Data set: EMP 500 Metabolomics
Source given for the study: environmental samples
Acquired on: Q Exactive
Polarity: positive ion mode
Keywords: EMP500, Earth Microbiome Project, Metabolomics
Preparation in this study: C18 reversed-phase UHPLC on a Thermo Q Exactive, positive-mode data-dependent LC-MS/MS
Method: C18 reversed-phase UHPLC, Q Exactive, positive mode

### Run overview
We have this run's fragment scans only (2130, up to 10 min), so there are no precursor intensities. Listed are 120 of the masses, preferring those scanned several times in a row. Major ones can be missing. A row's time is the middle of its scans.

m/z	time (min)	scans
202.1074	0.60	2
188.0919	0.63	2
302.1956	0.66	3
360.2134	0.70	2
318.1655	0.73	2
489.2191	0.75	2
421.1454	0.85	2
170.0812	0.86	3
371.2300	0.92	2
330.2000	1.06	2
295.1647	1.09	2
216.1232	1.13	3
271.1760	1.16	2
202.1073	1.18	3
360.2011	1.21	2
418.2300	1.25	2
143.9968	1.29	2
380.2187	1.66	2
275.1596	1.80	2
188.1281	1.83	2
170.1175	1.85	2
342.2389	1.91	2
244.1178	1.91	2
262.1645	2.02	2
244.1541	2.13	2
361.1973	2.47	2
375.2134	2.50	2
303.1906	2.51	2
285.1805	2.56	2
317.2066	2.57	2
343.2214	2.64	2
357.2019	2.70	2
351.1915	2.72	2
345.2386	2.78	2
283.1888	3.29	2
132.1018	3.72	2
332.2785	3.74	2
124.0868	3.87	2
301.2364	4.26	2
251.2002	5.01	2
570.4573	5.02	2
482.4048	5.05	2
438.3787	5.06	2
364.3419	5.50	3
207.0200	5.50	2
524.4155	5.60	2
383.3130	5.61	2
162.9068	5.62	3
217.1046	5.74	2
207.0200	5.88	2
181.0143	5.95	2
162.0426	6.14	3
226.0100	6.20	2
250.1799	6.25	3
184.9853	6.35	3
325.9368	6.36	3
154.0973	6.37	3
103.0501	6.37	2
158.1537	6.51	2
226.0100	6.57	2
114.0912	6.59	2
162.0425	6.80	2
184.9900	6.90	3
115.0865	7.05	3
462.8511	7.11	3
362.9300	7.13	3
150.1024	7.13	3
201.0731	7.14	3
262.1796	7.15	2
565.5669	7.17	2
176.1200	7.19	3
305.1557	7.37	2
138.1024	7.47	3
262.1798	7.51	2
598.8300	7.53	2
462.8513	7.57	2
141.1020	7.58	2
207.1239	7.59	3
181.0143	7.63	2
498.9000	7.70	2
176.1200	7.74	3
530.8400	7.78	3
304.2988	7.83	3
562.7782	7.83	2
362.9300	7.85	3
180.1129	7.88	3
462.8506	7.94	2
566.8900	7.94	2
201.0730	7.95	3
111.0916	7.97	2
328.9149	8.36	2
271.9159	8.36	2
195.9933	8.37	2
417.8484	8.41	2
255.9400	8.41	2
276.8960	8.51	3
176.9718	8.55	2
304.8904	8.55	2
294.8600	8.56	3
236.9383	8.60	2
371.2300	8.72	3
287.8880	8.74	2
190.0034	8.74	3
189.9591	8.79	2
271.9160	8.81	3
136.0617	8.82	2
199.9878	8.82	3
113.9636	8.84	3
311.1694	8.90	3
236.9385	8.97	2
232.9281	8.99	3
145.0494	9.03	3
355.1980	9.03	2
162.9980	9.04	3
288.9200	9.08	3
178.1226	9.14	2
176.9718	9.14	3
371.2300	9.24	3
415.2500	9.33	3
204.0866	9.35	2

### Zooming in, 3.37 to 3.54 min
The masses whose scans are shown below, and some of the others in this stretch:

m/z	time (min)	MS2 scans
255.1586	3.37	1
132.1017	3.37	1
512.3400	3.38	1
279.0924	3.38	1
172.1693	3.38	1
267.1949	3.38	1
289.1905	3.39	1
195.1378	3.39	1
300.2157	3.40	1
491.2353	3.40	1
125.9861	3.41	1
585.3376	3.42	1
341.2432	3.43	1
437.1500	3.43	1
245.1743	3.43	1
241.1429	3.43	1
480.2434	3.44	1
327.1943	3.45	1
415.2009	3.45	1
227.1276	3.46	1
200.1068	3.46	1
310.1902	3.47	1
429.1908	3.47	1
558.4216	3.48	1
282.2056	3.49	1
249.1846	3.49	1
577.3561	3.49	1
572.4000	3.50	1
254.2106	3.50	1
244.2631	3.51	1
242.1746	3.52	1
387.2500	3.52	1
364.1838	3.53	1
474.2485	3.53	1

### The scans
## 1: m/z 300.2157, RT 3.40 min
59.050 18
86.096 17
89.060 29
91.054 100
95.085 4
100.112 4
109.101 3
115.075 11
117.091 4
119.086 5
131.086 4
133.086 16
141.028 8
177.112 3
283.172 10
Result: C16H30NO4+; most likely C16H26O4 as [M+NH4]+. No structure assigned. (p = 0.90).
Fragment ions: 131.086: C10H11+ | 119.086: C9H11+ | 117.091: C6H13O2+ (C10H17NO2 lost) | 115.075: C6H11O2+ (C10H19NO2 lost) | 91.054: C7H7+ | 59.050: C3H7O+

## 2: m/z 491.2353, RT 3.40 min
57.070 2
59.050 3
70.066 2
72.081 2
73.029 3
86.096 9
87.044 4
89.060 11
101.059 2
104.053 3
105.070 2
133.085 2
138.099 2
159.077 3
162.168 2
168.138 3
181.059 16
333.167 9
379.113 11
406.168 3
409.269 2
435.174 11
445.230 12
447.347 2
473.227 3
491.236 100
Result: Tentative composition C23H36N2NaO8+. (p = 0.51).
Fragment ions: 491.236: precursor | 473.227: C23H34N2NaO7+ (H2O lost) | 445.230: C22H34N2NaO6+ (CH2O2 lost) | 435.174: C19H28N2NaO8+ (C4H8 lost) | 379.113: C15H20N2NaO8+ (C8H16 lost) | 181.059: C6H10N2NaO3+ | 168.138: C10H18NO+ | 159.077: C6H11N2O3+ | 133.085: C6H13O3+ | 105.070: C8H9+ | 101.059: C5H9O2+ | 89.060: C4H9O2+ | 87.044: C4H7O2+ | 86.096: C5H12N+ | 73.029: C3H5O2+ | 72.081: C4H10N+ | 70.066: C4H8N+ | 59.050: C3H7O+ | 57.070: C4H9+

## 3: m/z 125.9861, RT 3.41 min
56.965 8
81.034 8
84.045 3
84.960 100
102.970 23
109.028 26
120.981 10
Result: Likely calcium adduct ion: CaC3H4NO2+. (p = 0.65)

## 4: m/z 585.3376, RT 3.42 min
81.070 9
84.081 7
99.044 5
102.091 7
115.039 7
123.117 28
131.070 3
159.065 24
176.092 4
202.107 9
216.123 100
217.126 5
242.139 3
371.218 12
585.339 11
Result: Tentative composition C29H49N2O10+. (p = 0.58).
Fragment ions: 585.339: precursor | 371.218: C18H31N2O6+ | 216.123: C10H18NO4+ | 202.107: C9H16NO4+ | 159.065: C7H11O4+ | 123.117: C9H15+ | 115.039: C5H7O3+ | 102.091: C5H12NO+ | 99.044: C5H7O2+ | 84.081: C5H10N+ | 81.070: C6H9+

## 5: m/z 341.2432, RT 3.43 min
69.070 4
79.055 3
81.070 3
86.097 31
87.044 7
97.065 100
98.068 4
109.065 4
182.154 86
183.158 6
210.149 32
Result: C18H33N2O4+; most likely C18H32N2O4 as [M+H]+. No structure assigned. (p = 0.92). Class: Carboxylic acids and derivatives.
Fragment ions: 210.149: C12H20NO2+ (C6H13NO2 lost) | 182.154: C11H20NO+ (C7H13NO3 lost) | 97.065: C6H9O+ | 87.044: C4H7O2+ | 86.097: C5H12N+ | 69.070: C5H9+

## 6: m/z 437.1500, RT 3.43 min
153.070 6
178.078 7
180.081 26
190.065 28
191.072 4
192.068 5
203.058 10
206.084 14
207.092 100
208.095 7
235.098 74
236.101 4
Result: C22H21ClN6O2, seen as [M+H]+. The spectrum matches Losartan carboxylic acid, CCCCc1nc(Cl)c(C(=O)O)n1Cc1ccc(-c2ccccc2-c2nn[nH]n2)cc1 (MSI level 2). (Benzene and substituted derivatives).
Fragment ions: 235.098: C14H11N4+ from *Cc1ccc(-c2ccccc2-c2nn[nH]n2)cc1 | 207.092: C14H11N2+ | 206.084: C14H10N2+• | 203.058: C8H12ClN2O2+ from *n1c(CCCC)nc(Cl)c1C(=O)O | 190.065: C14H8N+ | 180.081: C13H10N+ | 153.070: C12H9+

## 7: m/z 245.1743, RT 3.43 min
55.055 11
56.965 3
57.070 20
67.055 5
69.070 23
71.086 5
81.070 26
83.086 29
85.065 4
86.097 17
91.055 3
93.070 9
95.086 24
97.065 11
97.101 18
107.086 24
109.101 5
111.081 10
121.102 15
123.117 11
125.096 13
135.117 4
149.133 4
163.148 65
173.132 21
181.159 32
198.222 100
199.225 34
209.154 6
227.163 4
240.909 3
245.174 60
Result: Losses from the precursor: CH2O2 + H2O to 181.159. By mass alone: 125.096 C8H13O+, 123.117 C9H15+, 111.081 C7H11O+, 97.101 C7H13+, 97.065 C6H9O+, 95.086 C7H11+, 86.097 C5H12N+, 83.086 C6H11+, 81.070 C6H9+, 71.086 C5H11+, 69.070 C5H9+, 67.055 C5H7+, 57.070 C4H9+, 55.055 C4H7+. Possible markers: 86.097 (leucine or isoleucine immonium).

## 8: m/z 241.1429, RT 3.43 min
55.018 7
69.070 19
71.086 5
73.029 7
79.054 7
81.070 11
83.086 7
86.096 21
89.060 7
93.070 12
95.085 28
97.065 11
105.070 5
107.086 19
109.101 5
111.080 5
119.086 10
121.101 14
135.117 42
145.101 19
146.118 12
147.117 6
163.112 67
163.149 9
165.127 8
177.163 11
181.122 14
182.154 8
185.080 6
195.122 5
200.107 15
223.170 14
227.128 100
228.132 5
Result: Losses from the precursor: C2H4O2 to 181.122, C6H10O4 to 95.085. By mass alone: 163.149 C12H19+, 147.117 C11H15+, 135.117 C10H15+, 121.101 C9H13+, 119.086 C9H11+, 107.086 C8H11+, 105.070 C8H9+, 95.085 C7H11+, 93.070 C7H9+, 89.060 C4H9O2+, 86.096 C5H12N+, 83.086 C6H11+, 81.070 C6H9+, 79.054 C6H7+, 73.029 C3H5O2+, 71.086 C5H11+, 69.070 C5H9+, 55.018 C3H3O+. Possible markers: 86.096 (leucine or isoleucine immonium).

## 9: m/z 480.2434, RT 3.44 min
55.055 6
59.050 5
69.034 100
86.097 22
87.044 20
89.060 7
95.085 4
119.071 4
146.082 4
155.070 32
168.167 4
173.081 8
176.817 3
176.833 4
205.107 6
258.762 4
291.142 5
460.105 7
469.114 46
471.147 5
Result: The ion is C21H38NO11+. (p = 0.99). Class: Carboxylic acids and derivatives.
Fragment ions: 291.142: C13H23O7+ (C8H15NO4 lost) | 205.107: C9H17O5+ | 173.081: C8H13O4+ | 155.070: C8H11O3+ | 89.060: C4H9O2+ | 87.044: C4H7O2+ | 69.034: C4H5O+ | 59.050: C3H7O+ | 55.055: C4H7+

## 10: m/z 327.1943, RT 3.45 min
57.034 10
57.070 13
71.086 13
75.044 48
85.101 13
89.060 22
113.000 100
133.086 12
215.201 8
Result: Tentative composition C21H27O3+. This spectrum alone may not be enough to confirm it. (p = 0.54).
Fragment ions: 85.101: C6H13+ | 75.044: C3H7O2+ | 71.086: C5H11+ | 57.070: C4H9+ | 57.034: C3H5O+

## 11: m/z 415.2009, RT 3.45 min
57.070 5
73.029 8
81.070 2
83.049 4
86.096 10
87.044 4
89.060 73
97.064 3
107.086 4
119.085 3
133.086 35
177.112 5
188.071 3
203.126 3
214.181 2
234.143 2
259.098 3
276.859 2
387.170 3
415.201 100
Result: By mass alone: 107.086 C8H11+, 89.060 C4H9O2+, 87.044 C4H7O2+, 86.096 C5H12N+, 73.029 C3H5O2+, 57.070 C4H9+. Possible markers: 89.060 (polyethylene glycol unit). Tentative formulas, best first: C18H31N4O5S+ 0.10.

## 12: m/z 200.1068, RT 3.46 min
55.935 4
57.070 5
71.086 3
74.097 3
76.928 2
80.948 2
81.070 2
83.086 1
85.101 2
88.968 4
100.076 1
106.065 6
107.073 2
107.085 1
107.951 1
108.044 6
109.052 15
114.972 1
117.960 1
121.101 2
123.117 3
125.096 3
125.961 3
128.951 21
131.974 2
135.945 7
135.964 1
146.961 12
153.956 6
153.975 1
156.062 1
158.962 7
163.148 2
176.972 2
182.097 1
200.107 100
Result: C13H14NO+; most likely C13H13NO as [M+H]+. No structure assigned.

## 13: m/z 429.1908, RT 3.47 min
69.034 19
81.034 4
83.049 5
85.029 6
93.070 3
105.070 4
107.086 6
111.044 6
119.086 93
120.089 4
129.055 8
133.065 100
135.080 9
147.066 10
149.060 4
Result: The ion is C24H29O7+. (p = 0.94).
Fragment ions: 149.060: C9H9O2+ | 147.066: C6H11O4+ | 135.080: C9H11O+ | 133.065: C9H9O+ | 129.055: C6H9O3+ | 119.086: C9H11+ | 111.044: C6H7O2+ | 107.086: C8H11+ | 85.029: C4H5O2+ | 83.049: C5H7O+ | 81.034: C5H5O+ | 69.034: C4H5O+

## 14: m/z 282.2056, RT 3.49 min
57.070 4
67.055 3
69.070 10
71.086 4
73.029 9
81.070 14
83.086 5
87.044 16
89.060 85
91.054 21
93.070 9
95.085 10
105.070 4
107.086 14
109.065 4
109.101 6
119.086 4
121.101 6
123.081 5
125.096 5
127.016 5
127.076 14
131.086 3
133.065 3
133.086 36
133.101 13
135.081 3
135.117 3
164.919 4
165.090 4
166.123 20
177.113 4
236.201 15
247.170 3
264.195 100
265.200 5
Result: The ion is C16H28NO3+. (p = 0.99).
Fragment ions: 264.195: C16H26NO2+ (H2O lost) | 236.201: C15H26NO+ (CH2O2 lost) | 166.123: C10H16NO+ (C6H12O2 lost) | 133.101: C10H13+ (C6H15NO3 lost) | 127.076: C7H11O2+ (C9H17NO lost) | 125.096: C8H13O+ (C8H15NO2 lost) | 123.081: C8H11O+ (C8H17NO2 lost) | 121.101: C9H13+ (C7H15NO3 lost) | 109.101: C8H13+ (C8H15NO3 lost) | 107.086: C8H11+ (C8H17NO3 lost) | 95.085: C7H11+ (C9H17NO3 lost) | 93.070: C7H9+ (C9H19NO3 lost) | 91.054: C7H7+ (C9H21NO3 lost) | 87.044: C4H7O2+ (C12H21NO lost) | 83.086: C6H11+ (C10H17NO3 lost) | 81.070: C6H9+ | 73.029: C3H5O2+ | 71.086: C5H11+ | 69.070: C5H9+ | 57.070: C4H9+

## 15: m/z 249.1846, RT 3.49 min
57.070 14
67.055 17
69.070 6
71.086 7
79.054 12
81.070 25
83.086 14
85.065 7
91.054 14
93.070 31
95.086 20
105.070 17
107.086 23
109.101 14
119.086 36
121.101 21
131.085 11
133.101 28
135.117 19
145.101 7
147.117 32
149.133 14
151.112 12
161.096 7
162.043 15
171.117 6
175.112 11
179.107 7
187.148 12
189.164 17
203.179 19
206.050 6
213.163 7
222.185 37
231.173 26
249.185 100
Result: The ion is C16H25O2+. (p = 1.00).
Fragment ions: 249.185: precursor | 231.173: C16H23O+ (H2O lost) | 213.163: C16H21+ (2 H2O lost) | 203.179: C15H23+ (CH2O2 lost) | 189.164: C14H21+ (C2H4O2 lost) | 187.148: C14H19+ (C2H6O2 lost) | 179.107: C11H15O2+ (C5H10 lost) | 175.112: C12H15O+ (C4H10O lost) | 171.117: C13H15+ | 161.096: C11H13O+ (C5H12O lost) | 151.112: C10H15O+ (C6H10O lost) | 149.133: C11H17+ (C5H8O2 lost) | 147.117: C11H15+ (C5H10O2 lost) | 145.101: C11H13+ (C5H12O2 lost) | 135.117: C10H15+ (C6H10O2 lost) | 133.101: C10H13+ (C6H12O2 lost) | 131.085: C10H11+ (C6H14O2 lost) | 121.101: C9H13+ (C7H12O2 lost) | 119.086: C9H11+ (C7H14O2 lost) | 109.101: C8H13+ (C8H12O2 lost) | 107.086: C8H11+ (C8H14O2 lost) | 105.070: C8H9+ (C8H16O2 lost) | 95.086: C7H11+ (C9H14O2 lost) | 93.070: C7H9+ (C9H16O2 lost) | 91.054: C7H7+ (C9H18O2 lost) | 85.065: C5H9O+ (C11H16O lost) | 83.086: C6H11+ (C10H14O2 lost) | 81.070: C6H9+ (C10H16O2 lost) | 79.054: C6H7+ (C10H18O2 lost) | 71.086: C5H11+ (C11H14O2 lost) | 69.070: C5H9+ (C11H16O2 lost) | 67.055: C5H7+ (C11H18O2 lost) | 57.070: C4H9+ (C12H16O2 lost)

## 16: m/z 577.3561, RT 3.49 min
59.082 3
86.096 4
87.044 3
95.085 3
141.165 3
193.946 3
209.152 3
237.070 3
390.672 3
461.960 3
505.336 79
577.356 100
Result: C27H54NaO11+; most likely C27H54O11 as [M+Na]+. No structure assigned. This ion alone may not settle the call. (p = 0.92)

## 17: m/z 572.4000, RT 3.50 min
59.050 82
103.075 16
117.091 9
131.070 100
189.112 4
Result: Appears at about the same time as scan 16, and the two masses fit one molecule, C27H54O11, as [M+Na]+ there and [M+NH4]+ here. So this ion is probably C27H58NO11+.
Chance of each structure for C27H54O11 [M+NH4]+: CC(O)COC(C)COC(C)COC(C)COC(C)COC(C)COC(C)COC(C)COC(C)C(=O)O (in silico), p=0.10 | CC(O)COC(C)COC(C)COC(C)C(=O)OC(C)COC(C)COC(C)COC(C)COC(C)CO, p=0.08 | CC(O)COC(C)COC(C)COC(C)COC(C)COC(C)COC(C)COC(C)COCCC(=O)O, p=0.07 | none of these, p=0.75
Fragment ions: 131.070: C6H11O3+ | 117.091: C6H13O2+ | 103.075: C5H11O2+ | 59.050: C3H7O+

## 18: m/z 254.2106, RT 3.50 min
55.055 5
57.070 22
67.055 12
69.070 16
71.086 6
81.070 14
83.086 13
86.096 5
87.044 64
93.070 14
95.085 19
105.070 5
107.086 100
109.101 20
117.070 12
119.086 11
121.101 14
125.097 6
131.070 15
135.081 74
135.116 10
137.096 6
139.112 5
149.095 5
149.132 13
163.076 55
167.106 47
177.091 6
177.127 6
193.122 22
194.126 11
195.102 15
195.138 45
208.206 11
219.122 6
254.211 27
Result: C15H28NO2+; most likely C15H24O2 as [M+NH4]+. No structure assigned. (p = 0.77).
Fragment ions: 254.211: precursor | 208.206: C14H26N+ (CH2O2 lost) | 195.138: C12H19O2+ (C3H9N lost) | 177.127: C12H17O+ | 167.106: C10H15O2+ (C5H13N lost) | 149.132: C11H17+ (C4H11NO2 lost) | 139.112: C9H15O+ (C6H13NO lost) | 137.096: C9H13O+ (C6H15NO lost) | 135.116: C10H15+ (C5H13NO2 lost) | 135.081: C9H11O+ | 125.097: C8H13O+ (C7H15NO lost) | 121.101: C9H13+ (C6H15NO2 lost) | 119.086: C9H11+ | 117.070: C9H9+ | 109.101: C8H13+ (C7H15NO2 lost) | 107.086: C8H11+ (C7H17NO2 lost) | 105.070: C8H9+ | 95.085: C7H11+ (C8H17NO2 lost) | 93.070: C7H9+ (C8H19NO2 lost) | 87.044: C4H7O2+ (C11H21N lost) | 83.086: C6H11+ (C9H17NO2 lost) | 81.070: C6H9+ (C9H19NO2 lost) | 71.086: C5H11+ (C10H17NO2 lost) | 69.070: C5H9+ (C10H19NO2 lost) | 67.055: C5H7+ (C10H21NO2 lost) | 57.070: C4H9+ (C11H19NO2 lost) | 55.055: C4H7+ (C11H21NO2 lost)

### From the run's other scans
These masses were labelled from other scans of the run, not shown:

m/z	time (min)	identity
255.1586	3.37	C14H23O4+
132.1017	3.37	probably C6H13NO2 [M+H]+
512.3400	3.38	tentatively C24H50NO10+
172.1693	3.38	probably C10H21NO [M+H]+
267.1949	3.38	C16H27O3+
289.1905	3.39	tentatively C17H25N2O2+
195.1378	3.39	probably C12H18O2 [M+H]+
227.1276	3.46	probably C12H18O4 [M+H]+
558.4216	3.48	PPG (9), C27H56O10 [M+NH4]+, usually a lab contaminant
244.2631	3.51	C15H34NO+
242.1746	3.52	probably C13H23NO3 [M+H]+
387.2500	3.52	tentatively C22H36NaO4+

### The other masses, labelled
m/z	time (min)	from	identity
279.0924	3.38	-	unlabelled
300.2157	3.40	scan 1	probably C16H26O4 [M+NH4]+
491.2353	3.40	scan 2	tentatively C23H36N2NaO8+
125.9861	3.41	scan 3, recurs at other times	probably a calcium adduct ion (perhaps background, or a peak's tail)
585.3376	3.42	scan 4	tentatively C29H49N2O10+
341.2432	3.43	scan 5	probably C18H32N2O4 [M+H]+
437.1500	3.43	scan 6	putatively Losartan carboxylic acid, C22H21ClN6O2 [M+H]+
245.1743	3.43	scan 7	unlabelled
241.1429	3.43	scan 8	unlabelled
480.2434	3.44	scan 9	C21H38NO11+
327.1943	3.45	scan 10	tentatively C21H27O3+
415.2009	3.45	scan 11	unlabelled
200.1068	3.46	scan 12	probably C13H13NO [M+H]+
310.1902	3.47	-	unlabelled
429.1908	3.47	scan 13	C24H29O7+
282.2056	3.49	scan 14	C16H28NO3+
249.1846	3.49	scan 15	C16H25O2+
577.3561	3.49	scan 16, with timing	probably [M+Na]+ of the molecule that gives 572.4000 (C27H54O11)
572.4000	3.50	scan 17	probably C27H54O11 [M+NH4]+
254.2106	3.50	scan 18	probably C15H24O2 [M+NH4]+
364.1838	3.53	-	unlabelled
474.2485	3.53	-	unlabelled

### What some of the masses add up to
- At 3.50 min, 2 masses probably come from one molecule, C27H54O11: 572.4000 [M+NH4]+ and 577.3561 [M+Na]+.